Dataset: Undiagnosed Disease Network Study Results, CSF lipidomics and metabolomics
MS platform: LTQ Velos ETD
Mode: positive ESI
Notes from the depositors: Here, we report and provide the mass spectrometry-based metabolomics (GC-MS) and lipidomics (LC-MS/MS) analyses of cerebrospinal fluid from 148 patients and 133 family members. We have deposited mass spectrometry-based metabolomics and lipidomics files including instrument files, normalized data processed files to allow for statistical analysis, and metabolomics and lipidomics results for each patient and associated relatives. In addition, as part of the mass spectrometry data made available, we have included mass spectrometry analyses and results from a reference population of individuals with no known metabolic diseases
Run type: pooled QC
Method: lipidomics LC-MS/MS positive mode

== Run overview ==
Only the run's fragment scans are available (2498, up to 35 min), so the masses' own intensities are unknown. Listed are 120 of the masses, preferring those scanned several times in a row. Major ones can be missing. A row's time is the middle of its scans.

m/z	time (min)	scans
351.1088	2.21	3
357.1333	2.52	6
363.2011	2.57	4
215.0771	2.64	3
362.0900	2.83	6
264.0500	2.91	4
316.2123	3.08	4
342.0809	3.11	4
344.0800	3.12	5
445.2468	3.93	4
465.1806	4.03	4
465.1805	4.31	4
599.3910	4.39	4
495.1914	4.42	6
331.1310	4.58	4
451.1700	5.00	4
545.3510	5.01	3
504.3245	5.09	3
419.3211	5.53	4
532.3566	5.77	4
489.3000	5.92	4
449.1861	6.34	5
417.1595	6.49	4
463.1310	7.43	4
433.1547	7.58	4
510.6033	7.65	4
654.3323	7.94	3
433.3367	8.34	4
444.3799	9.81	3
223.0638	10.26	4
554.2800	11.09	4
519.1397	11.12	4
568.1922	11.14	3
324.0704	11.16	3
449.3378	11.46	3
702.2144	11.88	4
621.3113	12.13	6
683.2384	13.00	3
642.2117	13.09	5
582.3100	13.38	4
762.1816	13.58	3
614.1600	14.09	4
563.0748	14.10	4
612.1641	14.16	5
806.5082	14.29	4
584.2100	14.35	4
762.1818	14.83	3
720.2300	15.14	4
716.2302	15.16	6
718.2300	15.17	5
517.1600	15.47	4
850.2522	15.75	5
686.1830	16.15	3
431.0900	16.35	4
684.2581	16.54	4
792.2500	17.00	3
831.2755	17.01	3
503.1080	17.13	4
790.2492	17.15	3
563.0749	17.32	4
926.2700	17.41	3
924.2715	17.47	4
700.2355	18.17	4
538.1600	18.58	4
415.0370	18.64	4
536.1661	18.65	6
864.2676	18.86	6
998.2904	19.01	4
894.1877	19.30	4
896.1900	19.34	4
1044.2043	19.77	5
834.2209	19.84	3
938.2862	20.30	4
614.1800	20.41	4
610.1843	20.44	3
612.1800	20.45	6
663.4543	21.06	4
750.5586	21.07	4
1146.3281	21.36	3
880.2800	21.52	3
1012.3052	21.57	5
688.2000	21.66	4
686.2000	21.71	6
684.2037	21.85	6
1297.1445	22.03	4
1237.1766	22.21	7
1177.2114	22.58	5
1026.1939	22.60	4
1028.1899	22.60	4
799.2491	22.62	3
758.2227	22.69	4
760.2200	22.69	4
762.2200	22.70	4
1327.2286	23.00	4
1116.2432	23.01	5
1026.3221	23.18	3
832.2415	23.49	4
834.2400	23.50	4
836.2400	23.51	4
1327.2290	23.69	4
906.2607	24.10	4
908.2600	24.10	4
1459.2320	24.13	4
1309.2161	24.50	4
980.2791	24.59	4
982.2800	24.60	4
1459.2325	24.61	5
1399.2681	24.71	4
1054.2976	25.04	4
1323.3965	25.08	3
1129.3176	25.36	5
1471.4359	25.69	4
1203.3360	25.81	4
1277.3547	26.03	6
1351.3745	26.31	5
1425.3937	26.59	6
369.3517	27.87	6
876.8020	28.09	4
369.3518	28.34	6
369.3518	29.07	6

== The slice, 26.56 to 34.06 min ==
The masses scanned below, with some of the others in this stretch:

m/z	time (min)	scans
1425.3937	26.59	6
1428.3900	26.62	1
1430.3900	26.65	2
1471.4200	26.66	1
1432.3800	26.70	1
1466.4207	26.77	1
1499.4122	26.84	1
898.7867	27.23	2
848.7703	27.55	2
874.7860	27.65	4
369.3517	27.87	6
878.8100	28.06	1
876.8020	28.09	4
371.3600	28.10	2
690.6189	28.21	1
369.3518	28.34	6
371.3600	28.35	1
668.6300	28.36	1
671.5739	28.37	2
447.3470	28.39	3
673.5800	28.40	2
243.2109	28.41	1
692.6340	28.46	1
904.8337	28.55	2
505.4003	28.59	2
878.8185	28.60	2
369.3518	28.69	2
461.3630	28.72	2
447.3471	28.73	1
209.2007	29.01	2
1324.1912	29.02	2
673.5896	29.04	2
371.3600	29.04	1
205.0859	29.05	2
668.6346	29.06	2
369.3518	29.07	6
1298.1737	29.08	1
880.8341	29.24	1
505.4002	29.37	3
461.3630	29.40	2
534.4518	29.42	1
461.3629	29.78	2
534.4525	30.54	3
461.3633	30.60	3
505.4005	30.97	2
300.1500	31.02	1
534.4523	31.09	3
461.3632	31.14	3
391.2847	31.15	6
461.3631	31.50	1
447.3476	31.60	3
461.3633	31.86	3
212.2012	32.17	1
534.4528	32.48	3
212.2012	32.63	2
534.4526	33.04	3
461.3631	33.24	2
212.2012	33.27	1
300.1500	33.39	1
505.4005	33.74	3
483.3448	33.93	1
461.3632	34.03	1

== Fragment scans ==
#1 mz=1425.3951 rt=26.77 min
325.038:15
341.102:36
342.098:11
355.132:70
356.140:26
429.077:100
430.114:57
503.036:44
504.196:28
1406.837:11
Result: Likely siloxane background ion. A better scan would help confirm this.

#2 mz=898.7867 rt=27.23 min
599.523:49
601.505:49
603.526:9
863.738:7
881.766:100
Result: Best ion formula, uncertain: C57H104NO6+.

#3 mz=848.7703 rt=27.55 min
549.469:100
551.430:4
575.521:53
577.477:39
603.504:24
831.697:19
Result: Best ion formula, uncertain: C53H102NO6+. Some main peaks are unassigned, so the spectrum may be mixed.

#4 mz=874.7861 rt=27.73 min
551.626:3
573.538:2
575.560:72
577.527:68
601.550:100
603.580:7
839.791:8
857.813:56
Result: Composition C55H104NO6+; not identified further.

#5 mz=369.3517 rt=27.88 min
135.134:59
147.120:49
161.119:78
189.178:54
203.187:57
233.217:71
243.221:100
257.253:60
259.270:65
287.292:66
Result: Best ion formula, uncertain: C27H45+. A better scan would help confirm this. Some main peaks are unassigned, so the spectrum may be mixed.

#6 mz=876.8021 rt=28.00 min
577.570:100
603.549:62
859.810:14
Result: Best ion formula, uncertain: C55H106NO6+. Some main peaks are unassigned, so the spectrum may be mixed.

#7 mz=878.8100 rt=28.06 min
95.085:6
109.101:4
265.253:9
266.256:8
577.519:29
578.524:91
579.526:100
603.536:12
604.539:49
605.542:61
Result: Composition C55H106NO6+; not identified further. What was isolated is the M+2 isotope of that ion.

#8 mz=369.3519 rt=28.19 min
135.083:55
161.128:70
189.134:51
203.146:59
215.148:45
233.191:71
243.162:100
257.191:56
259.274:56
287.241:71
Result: Composition C27H45+; not identified further. A better scan would help confirm this. Some main peaks are unassigned, so the spectrum may be mixed.

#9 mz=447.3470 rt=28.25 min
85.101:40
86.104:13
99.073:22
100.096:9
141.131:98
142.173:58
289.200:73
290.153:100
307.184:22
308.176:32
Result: Best ion formula, uncertain: C28H47O4+. Some main peaks are unassigned, so the spectrum may be mixed.

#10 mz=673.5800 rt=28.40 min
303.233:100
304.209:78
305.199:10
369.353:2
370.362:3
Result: Tentatively the lipid CE 18:2 (C45H76O2, [M+Na]+). What was isolated is the M+2 isotope of that ion.

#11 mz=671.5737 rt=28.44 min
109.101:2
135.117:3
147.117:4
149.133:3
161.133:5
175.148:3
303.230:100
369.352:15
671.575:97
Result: Tentatively the lipid CE 18:2 (C45H76O2, [M+Na]+).
Peak formulas, by exact mass:
m/z 147.117 C11H15+
m/z 161.133 C12H17+
m/z 303.230 C18H32NaO2+
m/z 369.352 C27H45+
m/z 671.575 C45H76NaO2+ (precursor)

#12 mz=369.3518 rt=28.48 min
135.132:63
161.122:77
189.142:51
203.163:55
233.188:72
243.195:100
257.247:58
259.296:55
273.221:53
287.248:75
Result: Best ion formula, uncertain: C27H45+. A better scan would help confirm this. Some main peaks are unassigned, so the spectrum may be mixed.

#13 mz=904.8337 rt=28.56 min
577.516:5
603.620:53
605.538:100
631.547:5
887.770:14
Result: Best ion formula, uncertain: C57H110NO6+.
Peak formulas, by exact mass:
m/z 605.538 C38H71NO4+•

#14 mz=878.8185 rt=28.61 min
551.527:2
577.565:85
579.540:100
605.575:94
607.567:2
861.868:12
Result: Composition C55H108NO6+; not identified further.

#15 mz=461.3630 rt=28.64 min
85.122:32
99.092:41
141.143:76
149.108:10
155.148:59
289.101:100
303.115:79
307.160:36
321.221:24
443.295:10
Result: Best ion formula, uncertain: C29H49O4+. A better scan would help confirm this. Some main peaks are unassigned, so the spectrum may be mixed.

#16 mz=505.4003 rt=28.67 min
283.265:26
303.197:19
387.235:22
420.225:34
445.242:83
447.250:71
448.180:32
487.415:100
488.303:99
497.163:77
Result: Best ion formula, uncertain: C30H53N2O4+. A better scan would help confirm this. Some main peaks are unassigned, so the spectrum may be mixed.

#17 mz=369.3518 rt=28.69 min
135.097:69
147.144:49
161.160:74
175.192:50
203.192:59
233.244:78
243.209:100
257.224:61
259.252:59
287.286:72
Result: Best ion formula, uncertain: C27H45+. A better scan would help confirm this. Some main peaks are unassigned, so the spectrum may be mixed.

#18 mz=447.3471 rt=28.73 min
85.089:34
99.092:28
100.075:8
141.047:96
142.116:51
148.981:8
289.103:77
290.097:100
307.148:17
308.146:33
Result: Best ion formula, uncertain: C28H47O4+. A better scan would help confirm this. Some main peaks are unassigned, so the spectrum may be mixed.

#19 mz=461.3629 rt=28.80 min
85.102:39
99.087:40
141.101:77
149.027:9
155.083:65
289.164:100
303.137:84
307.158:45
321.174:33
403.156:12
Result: Best ion formula, uncertain: C29H49O4+. This ion alone may not settle the call. Some main peaks are unassigned, so the spectrum may be mixed.

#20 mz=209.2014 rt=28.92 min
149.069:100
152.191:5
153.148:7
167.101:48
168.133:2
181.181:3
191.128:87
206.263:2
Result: Composition C13H25N2+; not identified further. A better scan would help confirm this. Some main peaks are unassigned, so the spectrum may be mixed.

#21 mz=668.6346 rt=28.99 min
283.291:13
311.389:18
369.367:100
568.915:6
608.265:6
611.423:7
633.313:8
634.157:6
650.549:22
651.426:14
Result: Best ion formula, uncertain: C45H82NO2+. A better scan would help confirm this. Some main peaks are unassigned, so the spectrum may be mixed.

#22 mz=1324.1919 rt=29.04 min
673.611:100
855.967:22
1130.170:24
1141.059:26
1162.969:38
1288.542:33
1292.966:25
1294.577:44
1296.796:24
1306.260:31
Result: Best ion formula, uncertain: C90H156NaO4+. This ion alone may not settle the call.

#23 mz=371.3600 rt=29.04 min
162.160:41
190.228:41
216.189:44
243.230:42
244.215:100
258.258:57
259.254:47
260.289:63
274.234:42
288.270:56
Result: Small ions: 162.160 C7H20N3O+. No formula scored well. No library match.

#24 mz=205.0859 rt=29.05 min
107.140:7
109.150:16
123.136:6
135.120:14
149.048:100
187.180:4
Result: Likely siloxane background ion.

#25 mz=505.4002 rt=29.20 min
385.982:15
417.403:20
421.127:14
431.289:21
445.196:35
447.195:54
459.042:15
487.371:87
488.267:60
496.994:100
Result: Best ion formula, uncertain: C30H53N2O4+. A better scan would help confirm this. Some main peaks are unassigned, so the spectrum may be mixed.

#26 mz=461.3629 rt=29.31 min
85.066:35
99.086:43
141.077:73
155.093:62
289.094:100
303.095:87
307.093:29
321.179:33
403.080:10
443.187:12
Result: Small ions: 155.093 C6H11N4O+, 141.077 C5H9N4O+. No formula scored well. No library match.

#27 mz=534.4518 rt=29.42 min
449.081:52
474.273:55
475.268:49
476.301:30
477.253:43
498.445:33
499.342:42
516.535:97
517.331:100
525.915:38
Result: Best ion formula, uncertain: C33H60NO4+. A better scan would help confirm this.

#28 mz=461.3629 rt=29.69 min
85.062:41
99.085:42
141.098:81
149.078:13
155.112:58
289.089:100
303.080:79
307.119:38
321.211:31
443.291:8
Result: Best ion formula, uncertain: C29H49O4+. A better scan would help confirm this. Some main peaks are unassigned, so the spectrum may be mixed.

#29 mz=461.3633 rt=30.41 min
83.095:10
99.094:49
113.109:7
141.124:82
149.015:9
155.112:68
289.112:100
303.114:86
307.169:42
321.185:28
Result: Best ion formula, uncertain: C29H49O4+. This ion alone may not settle the call. Some main peaks are unassigned, so the spectrum may be mixed.

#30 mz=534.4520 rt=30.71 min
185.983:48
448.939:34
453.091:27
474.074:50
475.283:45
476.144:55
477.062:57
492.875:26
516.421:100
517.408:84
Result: Best ion formula, uncertain: C33H60NO4+. A better scan would help confirm this.

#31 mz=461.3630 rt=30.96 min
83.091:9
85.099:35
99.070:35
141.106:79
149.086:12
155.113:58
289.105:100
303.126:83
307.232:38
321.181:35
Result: Best ion formula, uncertain: C29H49O4+. This ion alone may not settle the call. Some main peaks are unassigned, so the spectrum may be mixed.

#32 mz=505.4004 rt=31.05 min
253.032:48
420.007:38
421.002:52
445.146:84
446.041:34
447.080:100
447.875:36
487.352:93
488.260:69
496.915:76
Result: Best ion formula, uncertain: C30H53N2O4+. A better scan would help confirm this.

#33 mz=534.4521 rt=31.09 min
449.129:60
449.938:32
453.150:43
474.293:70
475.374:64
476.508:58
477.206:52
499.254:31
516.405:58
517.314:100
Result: Best ion formula, uncertain: C33H60NO4+.

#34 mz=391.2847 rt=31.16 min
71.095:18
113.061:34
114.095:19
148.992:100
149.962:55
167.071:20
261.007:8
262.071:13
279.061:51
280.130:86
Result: Best ion formula, uncertain: C24H39O4+. Some main peaks are unassigned, so the spectrum may be mixed.

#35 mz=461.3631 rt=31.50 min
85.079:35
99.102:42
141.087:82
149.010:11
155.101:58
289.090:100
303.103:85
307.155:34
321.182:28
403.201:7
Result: Best ion formula, uncertain: C29H49O4+. This ion alone may not settle the call. Some main peaks are unassigned, so the spectrum may be mixed.

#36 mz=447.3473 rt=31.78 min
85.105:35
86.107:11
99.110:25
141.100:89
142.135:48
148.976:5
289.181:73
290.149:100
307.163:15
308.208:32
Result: Best ion formula, uncertain: C28H47O4+. A better scan would help confirm this.

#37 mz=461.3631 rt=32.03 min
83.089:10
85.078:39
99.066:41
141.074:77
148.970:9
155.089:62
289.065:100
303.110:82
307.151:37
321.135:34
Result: Best ion formula, uncertain: C29H49O4+. This ion alone may not settle the call. Some main peaks are unassigned, so the spectrum may be mixed.

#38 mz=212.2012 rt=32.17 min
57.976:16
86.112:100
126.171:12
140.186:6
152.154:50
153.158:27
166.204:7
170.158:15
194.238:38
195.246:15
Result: Best ion formula, uncertain: C13H26NO+. Some main peaks are unassigned, so the spectrum may be mixed.

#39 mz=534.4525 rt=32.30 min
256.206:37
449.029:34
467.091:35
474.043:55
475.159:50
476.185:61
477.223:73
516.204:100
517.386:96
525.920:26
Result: Best ion formula, uncertain: C33H60NO4+. A better scan would help confirm this.

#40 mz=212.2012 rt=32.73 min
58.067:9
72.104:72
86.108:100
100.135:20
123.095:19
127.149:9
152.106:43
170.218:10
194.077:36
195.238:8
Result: Best ion formula, uncertain: C13H26NO+. Some main peaks are unassigned, so the spectrum may be mixed.

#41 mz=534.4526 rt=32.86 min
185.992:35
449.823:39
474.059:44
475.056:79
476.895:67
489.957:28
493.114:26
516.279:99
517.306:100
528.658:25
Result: Best ion formula, uncertain: C33H60NO4+. A better scan would help confirm this.

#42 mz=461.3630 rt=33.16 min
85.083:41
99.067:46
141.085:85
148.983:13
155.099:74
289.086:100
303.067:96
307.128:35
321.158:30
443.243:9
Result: Best ion formula, uncertain: C29H49O4+. This ion alone may not settle the call. Some main peaks are unassigned, so the spectrum may be mixed.

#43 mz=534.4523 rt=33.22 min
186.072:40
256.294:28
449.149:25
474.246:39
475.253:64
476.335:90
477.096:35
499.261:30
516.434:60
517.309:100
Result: Best ion formula, uncertain: C33H60NO4+. A better scan would help confirm this.

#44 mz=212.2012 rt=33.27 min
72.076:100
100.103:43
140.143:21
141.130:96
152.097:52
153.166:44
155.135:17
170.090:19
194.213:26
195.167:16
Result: Best ion formula, uncertain: C13H26NO+. Some main peaks are unassigned, so the spectrum may be mixed.

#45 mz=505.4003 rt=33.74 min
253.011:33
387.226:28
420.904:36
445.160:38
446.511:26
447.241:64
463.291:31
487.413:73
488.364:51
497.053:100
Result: Best ion formula, uncertain: C30H53N2O4+. A better scan would help confirm this. Some main peaks are unassigned, so the spectrum may be mixed.

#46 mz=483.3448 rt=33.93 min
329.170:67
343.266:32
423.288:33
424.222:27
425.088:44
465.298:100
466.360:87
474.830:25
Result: Best ion formula, uncertain: C29H48NaO4+. This ion alone may not settle the call.

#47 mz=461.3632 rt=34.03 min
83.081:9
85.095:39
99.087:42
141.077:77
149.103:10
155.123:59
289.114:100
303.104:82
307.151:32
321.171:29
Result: Best ion formula, uncertain: C29H49O4+. This ion alone may not settle the call. Some main peaks are unassigned, so the spectrum may be mixed.

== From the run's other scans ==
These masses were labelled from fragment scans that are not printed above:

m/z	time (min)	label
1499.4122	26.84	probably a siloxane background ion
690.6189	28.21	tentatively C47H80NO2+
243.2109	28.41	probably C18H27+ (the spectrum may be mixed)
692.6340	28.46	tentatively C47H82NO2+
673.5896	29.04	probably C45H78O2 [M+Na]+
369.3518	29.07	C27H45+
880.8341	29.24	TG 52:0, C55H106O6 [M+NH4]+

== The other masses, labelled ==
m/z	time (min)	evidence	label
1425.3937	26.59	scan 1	probably a siloxane background ion
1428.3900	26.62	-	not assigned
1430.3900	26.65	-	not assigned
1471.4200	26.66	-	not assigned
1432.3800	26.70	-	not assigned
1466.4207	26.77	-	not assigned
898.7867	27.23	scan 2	tentatively C57H104NO6+
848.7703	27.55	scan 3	tentatively C53H102NO6+ (the spectrum may be mixed)
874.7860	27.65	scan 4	probably C55H104NO6+
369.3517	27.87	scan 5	tentatively C27H45+ (the spectrum may be mixed)
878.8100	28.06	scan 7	perhaps an isotope peak of C55H106NO6+
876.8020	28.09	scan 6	tentatively C55H106NO6+ (the spectrum may be mixed)
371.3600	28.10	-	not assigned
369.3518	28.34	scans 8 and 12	probably C27H45+ (the spectrum may be mixed)
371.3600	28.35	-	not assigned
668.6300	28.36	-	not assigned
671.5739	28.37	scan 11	tentatively CE 18:2, C45H76O2 [M+Na]+
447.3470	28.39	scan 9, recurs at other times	tentatively C28H47O4+ (the spectrum may be mixed) (perhaps background, or a peak's tail)
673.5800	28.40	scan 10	perhaps an isotope peak of C45H76NaO2+
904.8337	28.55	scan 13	tentatively C57H110NO6+
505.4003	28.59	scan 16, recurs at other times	tentatively C30H53N2O4+ (the spectrum may be mixed) (perhaps background, or a peak's tail)
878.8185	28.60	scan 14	probably C55H108NO6+
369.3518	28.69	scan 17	tentatively C27H45+ (the spectrum may be mixed)
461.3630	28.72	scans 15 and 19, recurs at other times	tentatively C29H49O4+ (the spectrum may be mixed) (perhaps background, or a peak's tail)
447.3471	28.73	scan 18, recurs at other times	tentatively C28H47O4+ (the spectrum may be mixed) (perhaps background, or a peak's tail)
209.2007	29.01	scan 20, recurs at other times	probably C13H25N2+ (the spectrum may be mixed) (perhaps background, or a peak's tail)
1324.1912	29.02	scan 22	tentatively C90H156NaO4+
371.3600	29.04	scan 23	not assigned
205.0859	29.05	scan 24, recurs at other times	probably a siloxane background ion (perhaps background, or a peak's tail)
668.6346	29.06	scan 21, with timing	probably [M+NH4]+ of the molecule that gives 673.5896 (C45H78O2)
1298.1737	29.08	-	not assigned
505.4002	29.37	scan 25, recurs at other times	tentatively C30H53N2O4+ (the spectrum may be mixed) (perhaps background, or a peak's tail)
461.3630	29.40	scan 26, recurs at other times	not assigned (perhaps background, or a peak's tail)
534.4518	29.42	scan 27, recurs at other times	tentatively C33H60NO4+ (perhaps background, or a peak's tail)
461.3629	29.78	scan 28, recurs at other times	tentatively C29H49O4+ (the spectrum may be mixed) (perhaps background, or a peak's tail)
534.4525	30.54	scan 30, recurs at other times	tentatively C33H60NO4+ (perhaps background, or a peak's tail)
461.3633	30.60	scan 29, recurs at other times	tentatively C29H49O4+ (the spectrum may be mixed) (perhaps background, or a peak's tail)
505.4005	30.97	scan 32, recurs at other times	tentatively C30H53N2O4+ (perhaps background, or a peak's tail)
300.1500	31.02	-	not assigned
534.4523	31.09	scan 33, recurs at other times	tentatively C33H60NO4+ (perhaps background, or a peak's tail)
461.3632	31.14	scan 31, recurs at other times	tentatively C29H49O4+ (the spectrum may be mixed) (perhaps background, or a peak's tail)
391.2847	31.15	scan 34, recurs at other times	tentatively C24H39O4+ (the spectrum may be mixed) (perhaps background, or a peak's tail)
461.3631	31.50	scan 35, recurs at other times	tentatively C29H49O4+ (the spectrum may be mixed) (perhaps background, or a peak's tail)
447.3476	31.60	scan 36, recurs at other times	tentatively C28H47O4+ (perhaps background, or a peak's tail)
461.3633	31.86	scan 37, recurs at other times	tentatively C29H49O4+ (the spectrum may be mixed) (perhaps background, or a peak's tail)
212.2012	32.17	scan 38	tentatively C13H26NO+ (the spectrum may be mixed)
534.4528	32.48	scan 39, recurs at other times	tentatively C33H60NO4+ (perhaps background, or a peak's tail)
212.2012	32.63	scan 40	tentatively C13H26NO+ (the spectrum may be mixed)
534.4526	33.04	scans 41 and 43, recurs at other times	tentatively C33H60NO4+ (perhaps background, or a peak's tail)
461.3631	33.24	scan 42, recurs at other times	tentatively C29H49O4+ (the spectrum may be mixed) (perhaps background, or a peak's tail)
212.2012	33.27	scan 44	tentatively C13H26NO+ (the spectrum may be mixed)
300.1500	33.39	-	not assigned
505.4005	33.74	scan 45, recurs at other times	tentatively C30H53N2O4+ (the spectrum may be mixed) (perhaps background, or a peak's tail)
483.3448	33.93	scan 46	tentatively C29H48NaO4+
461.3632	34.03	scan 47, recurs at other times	tentatively C29H49O4+ (the spectrum may be mixed) (perhaps background, or a peak's tail)

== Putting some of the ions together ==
- At 29.04 min, 2 masses probably come from one molecule, C45H78O2: 673.5896 [M+Na]+ and 668.6346 [M+NH4]+.